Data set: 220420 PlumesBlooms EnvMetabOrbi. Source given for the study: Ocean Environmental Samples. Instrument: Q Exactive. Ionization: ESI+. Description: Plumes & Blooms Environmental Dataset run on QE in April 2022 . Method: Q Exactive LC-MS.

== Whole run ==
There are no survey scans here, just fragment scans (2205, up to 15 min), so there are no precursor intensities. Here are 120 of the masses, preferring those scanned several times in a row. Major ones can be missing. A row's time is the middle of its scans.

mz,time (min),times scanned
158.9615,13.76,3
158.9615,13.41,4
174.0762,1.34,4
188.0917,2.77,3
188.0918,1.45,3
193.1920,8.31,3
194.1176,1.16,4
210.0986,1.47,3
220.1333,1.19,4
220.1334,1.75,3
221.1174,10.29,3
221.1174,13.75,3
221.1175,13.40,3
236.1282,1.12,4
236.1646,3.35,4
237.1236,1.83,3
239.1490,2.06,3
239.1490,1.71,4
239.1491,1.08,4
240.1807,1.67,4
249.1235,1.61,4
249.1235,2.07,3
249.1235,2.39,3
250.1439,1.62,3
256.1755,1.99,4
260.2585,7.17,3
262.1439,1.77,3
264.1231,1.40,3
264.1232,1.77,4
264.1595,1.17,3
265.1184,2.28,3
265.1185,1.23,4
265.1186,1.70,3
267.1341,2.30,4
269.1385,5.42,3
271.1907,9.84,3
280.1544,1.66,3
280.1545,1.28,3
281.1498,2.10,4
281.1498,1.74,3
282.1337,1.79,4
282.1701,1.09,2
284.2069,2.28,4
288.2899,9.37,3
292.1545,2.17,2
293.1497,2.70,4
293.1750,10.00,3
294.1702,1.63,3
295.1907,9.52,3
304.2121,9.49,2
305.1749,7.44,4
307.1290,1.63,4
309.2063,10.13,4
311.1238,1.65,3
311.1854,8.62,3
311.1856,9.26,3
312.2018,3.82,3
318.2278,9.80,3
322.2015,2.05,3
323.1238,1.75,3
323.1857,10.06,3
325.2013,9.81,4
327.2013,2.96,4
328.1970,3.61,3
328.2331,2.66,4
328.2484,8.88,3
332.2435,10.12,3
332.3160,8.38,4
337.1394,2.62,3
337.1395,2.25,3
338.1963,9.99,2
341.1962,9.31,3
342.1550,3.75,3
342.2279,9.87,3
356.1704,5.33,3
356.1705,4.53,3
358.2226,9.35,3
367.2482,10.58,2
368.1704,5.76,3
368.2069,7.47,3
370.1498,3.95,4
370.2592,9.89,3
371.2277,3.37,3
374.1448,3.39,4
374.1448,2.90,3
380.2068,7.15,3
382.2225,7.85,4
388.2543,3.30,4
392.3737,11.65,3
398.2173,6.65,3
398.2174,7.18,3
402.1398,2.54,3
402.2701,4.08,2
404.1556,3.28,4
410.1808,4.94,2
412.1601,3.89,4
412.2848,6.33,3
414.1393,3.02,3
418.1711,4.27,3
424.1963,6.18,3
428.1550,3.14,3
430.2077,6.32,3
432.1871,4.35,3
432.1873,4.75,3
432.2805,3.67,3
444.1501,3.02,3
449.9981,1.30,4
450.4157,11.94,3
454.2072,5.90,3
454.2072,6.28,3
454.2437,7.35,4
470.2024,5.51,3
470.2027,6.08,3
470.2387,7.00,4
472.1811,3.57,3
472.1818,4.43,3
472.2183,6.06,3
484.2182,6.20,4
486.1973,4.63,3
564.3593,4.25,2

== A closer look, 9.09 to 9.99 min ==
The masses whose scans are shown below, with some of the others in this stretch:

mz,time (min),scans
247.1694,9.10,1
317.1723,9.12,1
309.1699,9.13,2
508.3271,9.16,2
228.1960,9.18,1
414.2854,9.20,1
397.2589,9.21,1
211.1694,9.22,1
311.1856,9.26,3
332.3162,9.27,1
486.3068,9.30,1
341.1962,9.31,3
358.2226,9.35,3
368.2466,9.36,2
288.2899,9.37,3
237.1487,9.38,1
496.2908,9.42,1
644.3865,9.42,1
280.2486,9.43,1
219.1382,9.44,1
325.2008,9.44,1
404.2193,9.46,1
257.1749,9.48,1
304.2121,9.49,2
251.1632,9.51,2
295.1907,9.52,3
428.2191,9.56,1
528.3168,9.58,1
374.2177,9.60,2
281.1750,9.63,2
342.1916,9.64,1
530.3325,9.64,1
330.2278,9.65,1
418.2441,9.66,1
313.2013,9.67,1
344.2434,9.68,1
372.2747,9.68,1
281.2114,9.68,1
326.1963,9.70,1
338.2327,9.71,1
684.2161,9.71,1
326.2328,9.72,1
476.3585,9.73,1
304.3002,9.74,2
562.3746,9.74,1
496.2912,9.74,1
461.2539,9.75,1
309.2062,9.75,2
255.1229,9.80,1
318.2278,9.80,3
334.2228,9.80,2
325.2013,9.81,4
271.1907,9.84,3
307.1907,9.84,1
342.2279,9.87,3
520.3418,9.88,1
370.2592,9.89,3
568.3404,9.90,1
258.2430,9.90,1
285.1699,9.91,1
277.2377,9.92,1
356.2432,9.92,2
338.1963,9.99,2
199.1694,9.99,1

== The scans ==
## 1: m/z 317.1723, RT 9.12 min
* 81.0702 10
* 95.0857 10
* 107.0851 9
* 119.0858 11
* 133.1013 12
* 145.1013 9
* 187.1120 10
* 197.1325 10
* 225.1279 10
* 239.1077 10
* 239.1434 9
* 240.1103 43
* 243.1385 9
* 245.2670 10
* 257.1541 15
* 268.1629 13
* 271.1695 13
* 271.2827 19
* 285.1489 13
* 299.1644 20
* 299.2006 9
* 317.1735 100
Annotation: Ion C17H26NaO4+, likely [M+Na]+ of C17H26O4; structure open. This ion alone may not settle the call. Confidence 0.81.
Annotated peaks:
  317.1735 = precursor
  257.1541 = C17H21O2+
  243.1385 = C16H19O2+
  239.1434 = C17H19O+
  225.1279 = C16H17O+
  197.1325 = C15H17+
  187.1120 = C13H15O+
  145.1013 = C11H13+
  133.1013 = C10H13+
  119.0858 = C9H11+
  107.0851 = C8H11+
  95.0857 = C7H11+
  81.0702 = C6H9+

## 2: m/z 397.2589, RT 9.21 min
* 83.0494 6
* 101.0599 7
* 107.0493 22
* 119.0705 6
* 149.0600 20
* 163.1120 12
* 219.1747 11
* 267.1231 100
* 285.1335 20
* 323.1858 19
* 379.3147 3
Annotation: Likely CC(C)(C)c1cc(CCC(=O)OCC(CO)(CO)CO)cc(C(C)(C)C)c1O (C22H36O6, [M+H]+). Confidence 0.71.
Annotated peaks:
  323.1858 = C18H27O5+ loss of C4H10O
  285.1335 = C14H21O6+
  267.1231 = C14H19O5+
  219.1747 = C15H23O+ from *Cc1cc(C(C)(C)C)c(O)c(C(C)(C)C)c1
  163.1120 = C11H15O+
  149.0600 = C9H9O2+
  119.0705 = C5H11O3+ from *CC(CO)(CO)CO
  107.0493 = C7H7O+ hydroxybenzyl
  101.0599 = C5H9O2+
  83.0494 = C5H7O+
Chance of each structure for C22H36O6 [M+H]+:
  0.71 CC(C)(C)c1cc(CCC(=O)OCC(CO)(CO)CO)cc(C(C)(C)C)c1O
  0.03 CC(C)(C)c1cc(CCC(=O)C(O)C(CO)(CO)CO)cc(C(C)(C)C)c1O
  0.26 other

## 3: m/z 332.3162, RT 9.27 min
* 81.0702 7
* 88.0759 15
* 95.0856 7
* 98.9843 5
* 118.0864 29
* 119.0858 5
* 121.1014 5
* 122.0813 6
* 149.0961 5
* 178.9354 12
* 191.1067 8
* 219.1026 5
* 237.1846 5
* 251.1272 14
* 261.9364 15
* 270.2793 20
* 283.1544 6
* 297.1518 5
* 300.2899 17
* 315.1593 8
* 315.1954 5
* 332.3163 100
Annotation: Tentative composition C19H42NO3+.

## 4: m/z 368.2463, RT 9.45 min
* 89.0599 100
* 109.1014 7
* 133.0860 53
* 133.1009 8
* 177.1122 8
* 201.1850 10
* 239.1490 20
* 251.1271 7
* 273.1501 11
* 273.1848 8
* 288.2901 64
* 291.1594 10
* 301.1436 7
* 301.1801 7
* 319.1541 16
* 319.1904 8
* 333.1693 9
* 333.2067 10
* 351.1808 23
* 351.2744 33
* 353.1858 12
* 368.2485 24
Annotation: Tentative composition C17H38NO5S+. This scan alone may not settle the call. Confidence 0.71.
Annotated peaks:
  368.2485 = precursor
  288.2901 = C17H38NO2+ loss of SO3
  201.1850 = C12H25O2+
  133.1009 = C10H13+
  109.1014 = C8H13+

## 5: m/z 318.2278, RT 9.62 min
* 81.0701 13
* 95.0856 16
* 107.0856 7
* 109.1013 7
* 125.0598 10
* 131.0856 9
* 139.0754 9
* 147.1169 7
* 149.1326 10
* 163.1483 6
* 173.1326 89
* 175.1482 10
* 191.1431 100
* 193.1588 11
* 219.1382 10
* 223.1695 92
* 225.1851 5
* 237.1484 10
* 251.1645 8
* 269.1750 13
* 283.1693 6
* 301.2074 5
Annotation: Ion C16H32NO5+, likely [M+NH4]+ of C16H28O5; structure open. Confidence 0.99.
Annotated peaks:
  269.1750 = C15H25O4+
  251.1645 = C15H23O3+
  237.1484 = C14H21O3+
  225.1851 = C14H25O2+ loss of C2H7NO3
  223.1695 = C14H23O2+
  219.1382 = C14H19O2+
  193.1588 = C13H21O+
  191.1431 = C13H19O+
  175.1482 = C13H19+
  173.1326 = C13H17+
  163.1483 = C12H19+
  149.1326 = C11H17+
  147.1169 = C11H15+
  139.0754 = C8H11O2+
  131.0856 = C10H11+
  125.0598 = C7H9O2+
  109.1013 = C8H13+
  107.0856 = C8H11+
  95.0856 = C7H11+
  81.0701 = C6H9+

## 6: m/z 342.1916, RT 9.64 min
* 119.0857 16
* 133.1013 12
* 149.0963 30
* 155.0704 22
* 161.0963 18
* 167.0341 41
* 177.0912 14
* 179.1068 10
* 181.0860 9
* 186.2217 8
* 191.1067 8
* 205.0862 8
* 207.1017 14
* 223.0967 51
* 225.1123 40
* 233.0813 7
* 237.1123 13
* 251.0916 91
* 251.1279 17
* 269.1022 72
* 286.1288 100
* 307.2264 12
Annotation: Ion formula C17H28NO6+; adduct and structure open. Confidence 0.97.
Annotated peaks:
  286.1288 = C13H20NO6+ loss of C4H8
  269.1022 = C13H17O6+ loss of C4H11N
  251.1279 = C14H19O4+ loss of C3H9NO2
  237.1123 = C13H17O4+
  225.1123 = C12H17O4+
  223.0967 = C12H15O4+
  207.1017 = C12H15O3+
  191.1067 = C12H15O2+
  181.0860 = C10H13O3+
  179.1068 = C11H15O2+
  177.0912 = C11H13O2+
  167.0341 = C8H7O4+
  161.0963 = C11H13O+
  155.0704 = C8H11O3+
  149.0963 = C10H13O+
  133.1013 = C10H13+
  119.0857 = C9H11+

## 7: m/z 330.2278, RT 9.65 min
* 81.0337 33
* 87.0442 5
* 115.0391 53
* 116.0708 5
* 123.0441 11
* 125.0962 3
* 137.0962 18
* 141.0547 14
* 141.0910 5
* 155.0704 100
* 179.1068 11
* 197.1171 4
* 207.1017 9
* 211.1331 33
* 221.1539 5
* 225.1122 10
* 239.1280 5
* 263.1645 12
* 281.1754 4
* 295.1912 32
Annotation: Ion C17H32NO5+, likely [M+NH4]+ of C17H28O5; structure open. Confidence 0.95.
Annotated peaks:
  295.1912 = C17H27O4+ loss of H2O + NH3
  263.1645 = C16H23O3+
  221.1539 = C14H21O2+
  211.1331 = C12H19O3+
  179.1068 = C11H15O2+
  155.0704 = C8H11O3+
  141.0910 = C8H13O2+
  141.0547 = C7H9O3+
  137.0962 = C9H13O+
  123.0441 = C7H7O2+
  115.0391 = C5H7O3+
  87.0442 = C4H7O2+
  81.0337 = C5H5O+

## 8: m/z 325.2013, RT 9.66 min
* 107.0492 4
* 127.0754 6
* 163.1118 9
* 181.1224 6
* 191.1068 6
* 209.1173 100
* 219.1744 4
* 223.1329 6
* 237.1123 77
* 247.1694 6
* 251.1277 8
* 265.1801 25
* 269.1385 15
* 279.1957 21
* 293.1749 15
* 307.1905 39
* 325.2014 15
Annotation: Ion formula C18H29O5+; adduct and structure open. Confidence 0.97.
Annotated peaks:
  325.2014 = precursor
  307.1905 = C18H27O4+ loss of H2O
  293.1749 = C17H25O4+ loss of CH4O
  279.1957 = C17H27O3+ loss of CH2O2
  269.1385 = C14H21O5+ loss of C4H8
  265.1801 = C16H25O3+ loss of C2H4O2
  251.1277 = C14H19O4+ loss of C4H10O
  247.1694 = C16H23O2+ loss of C2H6O3
  237.1123 = C13H17O4+ loss of C5H12O
  223.1329 = C13H19O3+
  209.1173 = C12H17O3+
  191.1068 = C12H15O2+
  181.1224 = C11H17O2+
  163.1118 = C11H15O+
  127.0754 = C7H11O2+

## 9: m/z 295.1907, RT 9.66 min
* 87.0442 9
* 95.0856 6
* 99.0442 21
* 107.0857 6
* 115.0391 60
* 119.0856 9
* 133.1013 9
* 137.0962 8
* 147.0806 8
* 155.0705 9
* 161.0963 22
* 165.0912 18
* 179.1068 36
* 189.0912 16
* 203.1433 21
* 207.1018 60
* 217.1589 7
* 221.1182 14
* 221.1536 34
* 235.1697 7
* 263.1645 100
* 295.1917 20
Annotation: Ion formula C17H27O4+; adduct and structure open. Confidence 1.00.
Annotated peaks:
  295.1917 = precursor
  263.1645 = C16H23O3+ loss of CH4O
  235.1697 = C15H23O2+ loss of C2H4O2
  221.1536 = C14H21O2+ loss of C3H6O2
  221.1182 = C13H17O3+ loss of C4H10O
  217.1589 = C15H21O+ loss of C2H6O3
  207.1018 = C12H15O3+ loss of C5H12O
  203.1433 = C14H19O+ loss of C3H8O3
  179.1068 = C11H15O2+
  165.0912 = C10H13O2+
  161.0963 = C11H13O+
  155.0705 = C8H11O3+
  147.0806 = C10H11O+
  137.0962 = C9H13O+
  133.1013 = C10H13+
  119.0856 = C9H11+
  115.0391 = C5H7O3+
  107.0857 = C8H11+
  99.0442 = C5H7O2+
  95.0856 = C7H11+
  87.0442 = C4H7O2+

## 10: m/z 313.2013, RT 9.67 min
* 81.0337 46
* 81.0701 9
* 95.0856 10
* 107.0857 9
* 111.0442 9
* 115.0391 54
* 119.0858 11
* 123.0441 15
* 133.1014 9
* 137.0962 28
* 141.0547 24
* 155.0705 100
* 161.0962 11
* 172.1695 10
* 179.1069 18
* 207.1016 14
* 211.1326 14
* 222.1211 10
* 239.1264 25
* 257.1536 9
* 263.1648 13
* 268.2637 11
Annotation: Comes out with scan 7, and together they fit one molecule, C17H28O5, as [M+NH4]+ there and [M+H]+ here. From this scan alone: Tentative formulas, best first: C17H29O5+ 0.61. Under C17H29O5+: fragments: 263.1648 C16H23O3+, 211.1326 C12H19O3+, 179.1069 C11H15O2+, 161.0962 C11H13O+, 155.0705 C8H11O3+, 141.0547 C7H9O3+, 137.0962 C9H13O+, 133.1014 C10H13+, 123.0441 C7H7O2+, 119.0858 C9H11+, 115.0391 C5H7O3+, 111.0442 C6H7O2+, 107.0857 C8H11+, 95.0856 C7H11+, 81.0701 C6H9+, 81.0337 C5H5O+. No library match.

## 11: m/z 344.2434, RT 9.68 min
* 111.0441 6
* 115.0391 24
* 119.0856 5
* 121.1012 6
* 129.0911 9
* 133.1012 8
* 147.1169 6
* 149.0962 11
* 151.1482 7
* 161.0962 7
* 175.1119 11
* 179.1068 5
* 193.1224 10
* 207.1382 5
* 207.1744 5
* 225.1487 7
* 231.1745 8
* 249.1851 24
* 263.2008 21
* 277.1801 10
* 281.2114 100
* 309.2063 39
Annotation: Ion formula C18H34NO5+; adduct and structure open. Confidence 1.00.
Annotated peaks:
  309.2063 = C18H29O4+ loss of H2O + NH3
  281.2114 = C17H29O3+ loss of CH5NO2
  277.1801 = C17H25O3+
  263.2008 = C17H27O2+
  249.1851 = C16H25O2+
  231.1745 = C16H23O+
  225.1487 = C13H21O3+
  207.1744 = C14H23O+
  179.1068 = C11H15O2+
  175.1119 = C12H15O+
  161.0962 = C11H13O+
  151.1482 = C11H19+
  149.0962 = C10H13O+
  147.1169 = C11H15+
  133.1012 = C10H13+
  129.0911 = C7H13O2+
  121.1012 = C9H13+
  119.0856 = C9H11+
  115.0391 = C5H7O3+
  111.0441 = C6H7O2+

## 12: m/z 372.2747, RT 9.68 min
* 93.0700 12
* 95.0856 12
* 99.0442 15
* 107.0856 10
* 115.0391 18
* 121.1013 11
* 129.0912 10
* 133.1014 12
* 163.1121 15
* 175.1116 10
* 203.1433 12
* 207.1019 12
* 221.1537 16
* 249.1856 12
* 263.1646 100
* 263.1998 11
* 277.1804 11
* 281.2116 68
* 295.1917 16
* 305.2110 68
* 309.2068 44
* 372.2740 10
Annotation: Tentative composition C20H38NO5+. Confidence 0.82.
Annotated peaks:
  372.2740 = precursor
  309.2068 = C18H29O4+
  305.2110 = C19H29O3+
  295.1917 = C17H27O4+
  281.2116 = C17H29O3+ loss of C3H9NO2
  277.1804 = C17H25O3+
  203.1433 = C14H19O+
  175.1116 = C12H15O+
  163.1121 = C11H15O+
  133.1014 = C10H13+
  129.0912 = C7H13O2+
  121.1013 = C9H13+
  115.0391 = C5H7O3+
  107.0856 = C8H11+
  99.0442 = C5H7O2+
  95.0856 = C7H11+
  93.0700 = C7H9+

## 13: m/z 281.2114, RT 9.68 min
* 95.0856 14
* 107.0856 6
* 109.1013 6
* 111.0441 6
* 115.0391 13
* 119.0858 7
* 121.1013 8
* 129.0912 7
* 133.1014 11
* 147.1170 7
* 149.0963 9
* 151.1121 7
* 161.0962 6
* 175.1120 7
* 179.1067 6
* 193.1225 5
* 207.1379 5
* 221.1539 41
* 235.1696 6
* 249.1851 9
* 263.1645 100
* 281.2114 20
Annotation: Ion formula C17H29O3+; adduct and structure open.

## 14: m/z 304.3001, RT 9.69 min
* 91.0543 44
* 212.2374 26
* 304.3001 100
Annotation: [M]+ of C21H38N: Benzododecinium, CCCCCCCCCCCC[N+](C)(C)Cc1ccccc1, or an isomer much like it. Confidence 0.97. Likely class: Benzene and substituted derivatives.
Annotated peaks:
  304.3001 = precursor
  212.2374 = C14H30N+ loss of C7H8
  91.0543 = C7H7+

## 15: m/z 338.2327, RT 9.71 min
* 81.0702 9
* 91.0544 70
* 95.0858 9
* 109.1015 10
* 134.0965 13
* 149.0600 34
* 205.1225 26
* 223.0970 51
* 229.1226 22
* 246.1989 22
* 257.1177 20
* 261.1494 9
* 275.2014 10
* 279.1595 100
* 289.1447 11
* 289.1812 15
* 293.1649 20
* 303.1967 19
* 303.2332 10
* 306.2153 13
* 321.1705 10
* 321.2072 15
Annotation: Ion C19H32NO4+, likely [M+NH4]+ of C19H28O4; structure open. Confidence 0.85.
Annotated peaks:
  321.2072 = C19H29O4+ loss of NH3
  303.1967 = C19H27O3+ loss of H2O + NH3
  279.1595 = C16H23O4+ loss of C3H9N
  275.2014 = C18H27O2+ loss of CH5NO2
  261.1494 = C16H21O3+
  246.1989 = C17H26O+•
  223.0970 = C12H15O4+
  205.1225 = C13H17O2+
  149.0600 = C9H9O2+
  109.1015 = C8H13+
  95.0858 = C7H11+
  91.0544 = C7H7+
  81.0702 = C6H9+

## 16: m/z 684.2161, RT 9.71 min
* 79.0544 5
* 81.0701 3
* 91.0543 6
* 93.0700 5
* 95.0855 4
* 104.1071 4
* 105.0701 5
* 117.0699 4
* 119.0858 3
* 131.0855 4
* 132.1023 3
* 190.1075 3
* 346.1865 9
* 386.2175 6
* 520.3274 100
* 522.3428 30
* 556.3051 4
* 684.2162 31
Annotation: Low-mass fragments fit 93.0700 C7H9+, 91.0543 C7H7+, 79.0544 C6H7+. No confident formula. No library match.

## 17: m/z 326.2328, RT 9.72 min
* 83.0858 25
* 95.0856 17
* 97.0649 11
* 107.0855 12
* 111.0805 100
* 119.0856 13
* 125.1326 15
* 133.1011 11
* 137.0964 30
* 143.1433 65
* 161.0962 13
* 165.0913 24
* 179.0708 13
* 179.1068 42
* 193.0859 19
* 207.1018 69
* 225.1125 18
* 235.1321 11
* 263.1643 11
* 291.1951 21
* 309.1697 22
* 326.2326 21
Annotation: Ion C18H32NO4+, likely [M+NH4]+ of C18H28O4; structure open. Confidence 0.87.
Annotated peaks:
  326.2326 = precursor
  291.1951 = C18H27O3+ loss of H2O + NH3
  263.1643 = C16H23O3+
  225.1125 = C12H17O4+
  179.1068 = C11H15O2+
  179.0708 = C10H11O3+
  165.0913 = C10H13O2+
  161.0962 = C11H13O+
  143.1433 = C9H19O+
  137.0964 = C9H13O+
  133.1011 = C10H13+
  125.1326 = C9H17+
  119.0856 = C9H11+
  111.0805 = C7H11O+
  107.0855 = C8H11+
  97.0649 = C6H9O+
  95.0856 = C7H11+
  83.0858 = C6H11+

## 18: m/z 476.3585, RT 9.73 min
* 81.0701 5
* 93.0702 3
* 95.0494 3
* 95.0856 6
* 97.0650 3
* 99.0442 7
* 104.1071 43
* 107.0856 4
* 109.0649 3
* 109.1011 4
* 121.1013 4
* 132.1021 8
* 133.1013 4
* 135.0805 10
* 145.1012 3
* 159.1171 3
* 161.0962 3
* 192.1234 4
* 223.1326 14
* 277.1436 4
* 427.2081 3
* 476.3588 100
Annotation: Tentative composition C25H50NO7+. Confidence 0.70.
Annotated peaks:
  476.3588 = precursor
  223.1326 = C13H19O3+
  192.1234 = C8H18NO4+
  161.0962 = C11H13O+
  159.1171 = C12H15+
  145.1012 = C11H13+
  135.0805 = C9H11O+
  133.1013 = C10H13+
  132.1021 = C6H14NO2+
  121.1013 = C9H13+
  109.1011 = C8H13+
  109.0649 = C7H9O+
  107.0856 = C8H11+
  104.1071 = C5H14NO+
  99.0442 = C5H7O2+
  97.0650 = C6H9O+
  95.0856 = C7H11+
  95.0494 = C6H7O+
  93.0702 = C7H9+
  81.0701 = C6H9+
Chance of each structure for C25H49NO7 [M+H]+:
  0.27 CCCCCCCCCCCCCCC(=O)OCC(O)COC(OCC[N+](C)(C)C)C(=O)[O-]
  0.73 other

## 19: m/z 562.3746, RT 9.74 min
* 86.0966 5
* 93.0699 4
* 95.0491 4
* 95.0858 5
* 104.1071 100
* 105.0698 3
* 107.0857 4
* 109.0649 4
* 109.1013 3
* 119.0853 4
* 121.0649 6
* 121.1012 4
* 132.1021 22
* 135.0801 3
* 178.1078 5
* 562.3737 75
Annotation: Tentatively LDGCC 22:6, CCC=CCC=CCC=CCC=CCC=CCC=CCCC(=O)OCC(O)COC(OCC[N+](C)(C)C)C(=O)[O-] or a related isomer (C32H51NO7, [M+H]+). Confidence 0.64.
Annotated peaks:
  562.3737 = precursor
  178.1078 = C7H16NO4+
  132.1021 = C6H14NO2+
  121.1012 = C9H13+
  121.0649 = C8H9O+
  109.0649 = C7H9O+
  107.0857 = C8H11+
  104.1071 = C5H14NO+
  95.0858 = C7H11+
  86.0966 = C5H12N+

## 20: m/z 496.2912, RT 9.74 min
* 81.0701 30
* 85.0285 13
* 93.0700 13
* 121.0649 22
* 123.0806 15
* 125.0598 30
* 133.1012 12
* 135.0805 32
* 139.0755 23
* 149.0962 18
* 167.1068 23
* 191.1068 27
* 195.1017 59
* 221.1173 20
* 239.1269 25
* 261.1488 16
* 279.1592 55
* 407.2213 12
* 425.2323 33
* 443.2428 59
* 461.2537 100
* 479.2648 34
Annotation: Ion C26H42NO8+, likely [M+NH4]+ of C26H38O8; structure open. Confidence 0.97.
Annotated peaks:
  479.2648 = C26H39O8+ loss of NH3
  461.2537 = C26H37O7+ loss of H2O + NH3
  443.2428 = C26H35O6+ loss of 2 H2O + NH3
  425.2323 = C26H33O5+
  407.2213 = C26H31O4+
  279.1592 = C16H23O4+
  261.1488 = C16H21O3+
  221.1173 = C13H17O3+
  195.1017 = C11H15O3+
  191.1068 = C12H15O2+
  167.1068 = C10H15O2+
  149.0962 = C10H13O+
  139.0755 = C8H11O2+
  135.0805 = C9H11O+
  133.1012 = C10H13+
  125.0598 = C7H9O2+
  123.0806 = C8H11O+
  121.0649 = C8H9O+
  93.0700 = C7H9+
  85.0285 = C4H5O2+
  81.0701 = C6H9+

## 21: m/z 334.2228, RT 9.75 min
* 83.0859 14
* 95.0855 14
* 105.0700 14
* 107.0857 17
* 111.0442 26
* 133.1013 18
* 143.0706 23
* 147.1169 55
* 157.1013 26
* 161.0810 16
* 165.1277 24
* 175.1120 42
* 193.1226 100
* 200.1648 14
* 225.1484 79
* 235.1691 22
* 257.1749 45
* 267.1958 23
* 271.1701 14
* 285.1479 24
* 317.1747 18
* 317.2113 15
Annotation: Ion C16H32NO6+, likely [M+NH4]+ of C16H28O6; structure open. Confidence 0.98.
Annotated peaks:
  257.1749 = C14H25O4+ loss of C2H7NO2
  235.1691 = C15H23O2+
  225.1484 = C13H21O3+
  200.1648 = C11H22NO2+
  175.1120 = C12H15O+
  165.1277 = C11H17O+
  161.0810 = C7H13O4+
  157.1013 = C12H13+
  147.1169 = C11H15+
  143.0706 = C7H11O3+
  133.1013 = C10H13+
  111.0442 = C6H7O2+
  107.0857 = C8H11+
  105.0700 = C8H9+
  95.0855 = C7H11+
  83.0859 = C6H11+

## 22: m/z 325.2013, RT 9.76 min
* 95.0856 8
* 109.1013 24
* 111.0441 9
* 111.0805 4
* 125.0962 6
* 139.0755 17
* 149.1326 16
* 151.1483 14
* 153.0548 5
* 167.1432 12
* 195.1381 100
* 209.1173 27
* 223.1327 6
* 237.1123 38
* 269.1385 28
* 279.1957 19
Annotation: Ion formula C18H29O5+; adduct and structure open. Confidence 0.99.
Annotated peaks:
  279.1957 = C17H27O3+ loss of CH2O2
  269.1385 = C14H21O5+ loss of C4H8
  237.1123 = C13H17O4+ loss of C5H12O
  223.1327 = C13H19O3+
  209.1173 = C12H17O3+
  195.1381 = C12H19O2+
  167.1432 = C11H19O+
  153.0548 = C8H9O3+
  151.1483 = C11H19+
  149.1326 = C11H17+
  139.0755 = C8H11O2+
  125.0962 = C8H13O+
  111.0805 = C7H11O+
  111.0441 = C6H7O2+
  109.1013 = C8H13+
  95.0856 = C7H11+

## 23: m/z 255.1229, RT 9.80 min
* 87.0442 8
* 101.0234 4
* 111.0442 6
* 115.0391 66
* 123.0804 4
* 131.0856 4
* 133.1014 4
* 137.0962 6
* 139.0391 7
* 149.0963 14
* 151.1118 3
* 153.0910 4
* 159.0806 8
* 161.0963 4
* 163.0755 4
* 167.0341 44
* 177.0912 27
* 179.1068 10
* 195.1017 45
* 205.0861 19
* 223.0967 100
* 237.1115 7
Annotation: Ion formula C13H19O5+; adduct and structure open. Confidence 1.00.
Annotated peaks:
  237.1115 = C13H17O4+ loss of H2O
  223.0967 = C12H15O4+ loss of CH4O
  205.0861 = C12H13O3+
  195.1017 = C11H15O3+ loss of C2H4O2
  179.1068 = C11H15O2+ loss of C2H4O3
  177.0912 = C11H13O2+ loss of C2H6O3
  167.0341 = C8H7O4+ loss of C5H12O
  159.0806 = C11H11O+
  149.0963 = C10H13O+
  139.0391 = C7H7O3+
  137.0962 = C9H13O+
  123.0804 = C8H11O+
  115.0391 = C5H7O3+
  111.0442 = C6H7O2+
  87.0442 = C4H7O2+

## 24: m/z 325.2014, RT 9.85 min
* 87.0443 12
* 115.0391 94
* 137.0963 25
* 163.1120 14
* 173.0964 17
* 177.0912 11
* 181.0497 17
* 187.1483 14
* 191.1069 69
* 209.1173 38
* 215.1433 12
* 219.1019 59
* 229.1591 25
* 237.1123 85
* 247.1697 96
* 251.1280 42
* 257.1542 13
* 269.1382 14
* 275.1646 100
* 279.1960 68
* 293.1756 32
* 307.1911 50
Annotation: Ion formula C18H29O5+; adduct and structure open. Confidence 1.00.
Annotated peaks:
  307.1911 = C18H27O4+ loss of H2O
  293.1756 = C17H25O4+ loss of CH4O
  279.1960 = C17H27O3+ loss of CH2O2
  275.1646 = C17H23O3+
  269.1382 = C14H21O5+ loss of C4H8
  257.1542 = C17H21O2+
  251.1280 = C14H19O4+ loss of C4H10O
  247.1697 = C16H23O2+ loss of C2H6O3
  237.1123 = C13H17O4+ loss of C5H12O
  229.1591 = C16H21O+
  215.1433 = C15H19O+
  209.1173 = C12H17O3+
  191.1069 = C12H15O2+
  187.1483 = C14H19+
  181.0497 = C9H9O4+
  177.0912 = C11H13O2+
  173.0964 = C12H13O+
  163.1120 = C11H15O+
  137.0963 = C9H13O+
  115.0391 = C5H7O3+
  87.0443 = C4H7O2+

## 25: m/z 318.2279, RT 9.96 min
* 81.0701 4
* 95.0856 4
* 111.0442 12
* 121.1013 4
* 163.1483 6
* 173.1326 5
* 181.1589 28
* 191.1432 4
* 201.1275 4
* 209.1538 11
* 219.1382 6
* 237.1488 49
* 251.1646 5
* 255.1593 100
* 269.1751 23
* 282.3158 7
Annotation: Ion C16H32NO5+, likely [M+NH4]+ of C16H28O5; structure open. Confidence 0.98.
Annotated peaks:
  269.1751 = C15H25O4+
  255.1593 = C14H23O4+
  251.1646 = C15H23O3+
  237.1488 = C14H21O3+
  219.1382 = C14H19O2+
  209.1538 = C13H21O2+
  191.1432 = C13H19O+
  181.1589 = C12H21O+
  173.1326 = C13H17+
  163.1483 = C12H19+
  111.0442 = C6H7O2+
  95.0856 = C7H11+

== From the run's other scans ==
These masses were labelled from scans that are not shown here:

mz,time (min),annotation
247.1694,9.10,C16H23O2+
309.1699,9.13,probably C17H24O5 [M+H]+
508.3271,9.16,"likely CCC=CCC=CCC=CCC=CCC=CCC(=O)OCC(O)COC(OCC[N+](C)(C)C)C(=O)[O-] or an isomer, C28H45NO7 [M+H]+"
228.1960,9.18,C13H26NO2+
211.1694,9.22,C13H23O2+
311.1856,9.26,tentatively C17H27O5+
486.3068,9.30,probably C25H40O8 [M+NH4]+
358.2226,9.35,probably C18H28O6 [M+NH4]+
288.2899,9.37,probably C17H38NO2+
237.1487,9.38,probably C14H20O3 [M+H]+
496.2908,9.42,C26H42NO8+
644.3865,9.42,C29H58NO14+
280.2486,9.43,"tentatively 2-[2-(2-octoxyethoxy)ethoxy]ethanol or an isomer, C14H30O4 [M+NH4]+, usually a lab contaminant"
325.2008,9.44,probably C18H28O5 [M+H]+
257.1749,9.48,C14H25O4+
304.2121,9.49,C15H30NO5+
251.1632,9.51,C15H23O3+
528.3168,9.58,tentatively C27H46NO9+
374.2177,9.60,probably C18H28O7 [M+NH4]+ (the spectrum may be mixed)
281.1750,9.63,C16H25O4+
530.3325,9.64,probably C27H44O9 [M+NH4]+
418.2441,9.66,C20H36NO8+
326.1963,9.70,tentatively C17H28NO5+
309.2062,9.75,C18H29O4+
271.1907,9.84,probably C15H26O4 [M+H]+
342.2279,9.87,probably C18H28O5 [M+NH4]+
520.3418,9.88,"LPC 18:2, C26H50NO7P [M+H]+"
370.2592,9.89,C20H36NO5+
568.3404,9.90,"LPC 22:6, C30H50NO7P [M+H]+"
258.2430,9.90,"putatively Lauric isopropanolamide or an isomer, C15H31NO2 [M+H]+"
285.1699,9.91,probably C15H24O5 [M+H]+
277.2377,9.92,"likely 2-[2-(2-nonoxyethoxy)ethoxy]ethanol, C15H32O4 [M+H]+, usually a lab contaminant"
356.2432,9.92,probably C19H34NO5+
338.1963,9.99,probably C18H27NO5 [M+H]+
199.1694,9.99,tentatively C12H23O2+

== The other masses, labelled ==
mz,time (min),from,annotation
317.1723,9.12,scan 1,probably C17H26O4 [M+Na]+
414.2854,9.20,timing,"probably [M+NH4]+ of the molecule that gives 397.2589 (C22H36O6), usually a lab contaminant"
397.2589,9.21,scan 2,"likely CC(C)(C)c1cc(CCC(=O)OCC(CO)(CO)CO)cc(C(C)(C)C)c1O, C22H36O6 [M+H]+, usually a lab contaminant"
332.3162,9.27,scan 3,tentatively C19H42NO3+
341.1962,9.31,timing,probably [M+H]+ of the molecule that gives 358.2226 (C18H28O6)
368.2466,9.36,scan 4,tentatively C17H38NO5S+
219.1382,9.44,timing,probably [M+H-H2O]+ of the molecule that gives 237.1487 (C14H20O3)
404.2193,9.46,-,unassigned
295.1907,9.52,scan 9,C17H27O4+
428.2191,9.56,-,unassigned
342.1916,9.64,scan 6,C17H28NO6+
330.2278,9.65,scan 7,probably C17H28O5 [M+NH4]+
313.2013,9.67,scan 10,unassigned
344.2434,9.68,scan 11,C18H34NO5+
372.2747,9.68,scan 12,tentatively C20H38NO5+
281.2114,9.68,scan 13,probably C17H29O3+
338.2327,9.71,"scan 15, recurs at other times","probably C19H28O4 [M+NH4]+ (perhaps background, or a peak's tail)"
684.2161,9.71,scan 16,unassigned
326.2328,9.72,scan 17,probably C18H28O4 [M+NH4]+
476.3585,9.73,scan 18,tentatively C25H50NO7+
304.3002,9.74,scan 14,"Benzododecinium or an isomer, C21H38N [M]+, usually a lab contaminant"
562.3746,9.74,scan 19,"tentatively LDGCC 22:6 or an isomer, C32H51NO7 [M+H]+"
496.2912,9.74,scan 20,probably C26H38O8 [M+NH4]+
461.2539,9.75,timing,probably [M+H-H2O]+ of the molecule that gives 496.2912 (C26H38O8)
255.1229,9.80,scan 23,C13H19O5+
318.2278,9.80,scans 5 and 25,probably C16H28O5 [M+NH4]+
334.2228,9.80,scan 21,probably C16H28O6 [M+NH4]+
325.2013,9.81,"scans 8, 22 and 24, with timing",probably [M+H]+ of the molecule that gives 342.2279 (C18H28O5)
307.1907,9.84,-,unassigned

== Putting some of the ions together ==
- At 9.21 min, 2 masses probably come from one molecule, likely CC(C)(C)c1cc(CCC(=O)OCC(CO)(CO)CO)cc(C(C)(C)C)c1O (C22H36O6), usually a lab contaminant: 397.2589 [M+H]+ and 414.2854 [M+NH4]+.
- At 9.35 min, 2 masses probably come from one molecule, C18H28O6: 358.2226 [M+NH4]+ and 341.1962 [M+H]+.
- At 9.38 min, 2 masses probably come from one molecule, C14H20O3: 237.1487 [M+H]+ and 219.1382 [M+H-H2O]+.
- At 9.74 min, 2 masses probably come from one molecule, C26H38O8: 496.2912 [M+NH4]+ and 461.2539 [M+H-H2O]+.
- At 9.87 min, 2 masses probably come from one molecule, C18H28O5: 342.2279 [M+NH4]+ and 325.2013 [M+H]+.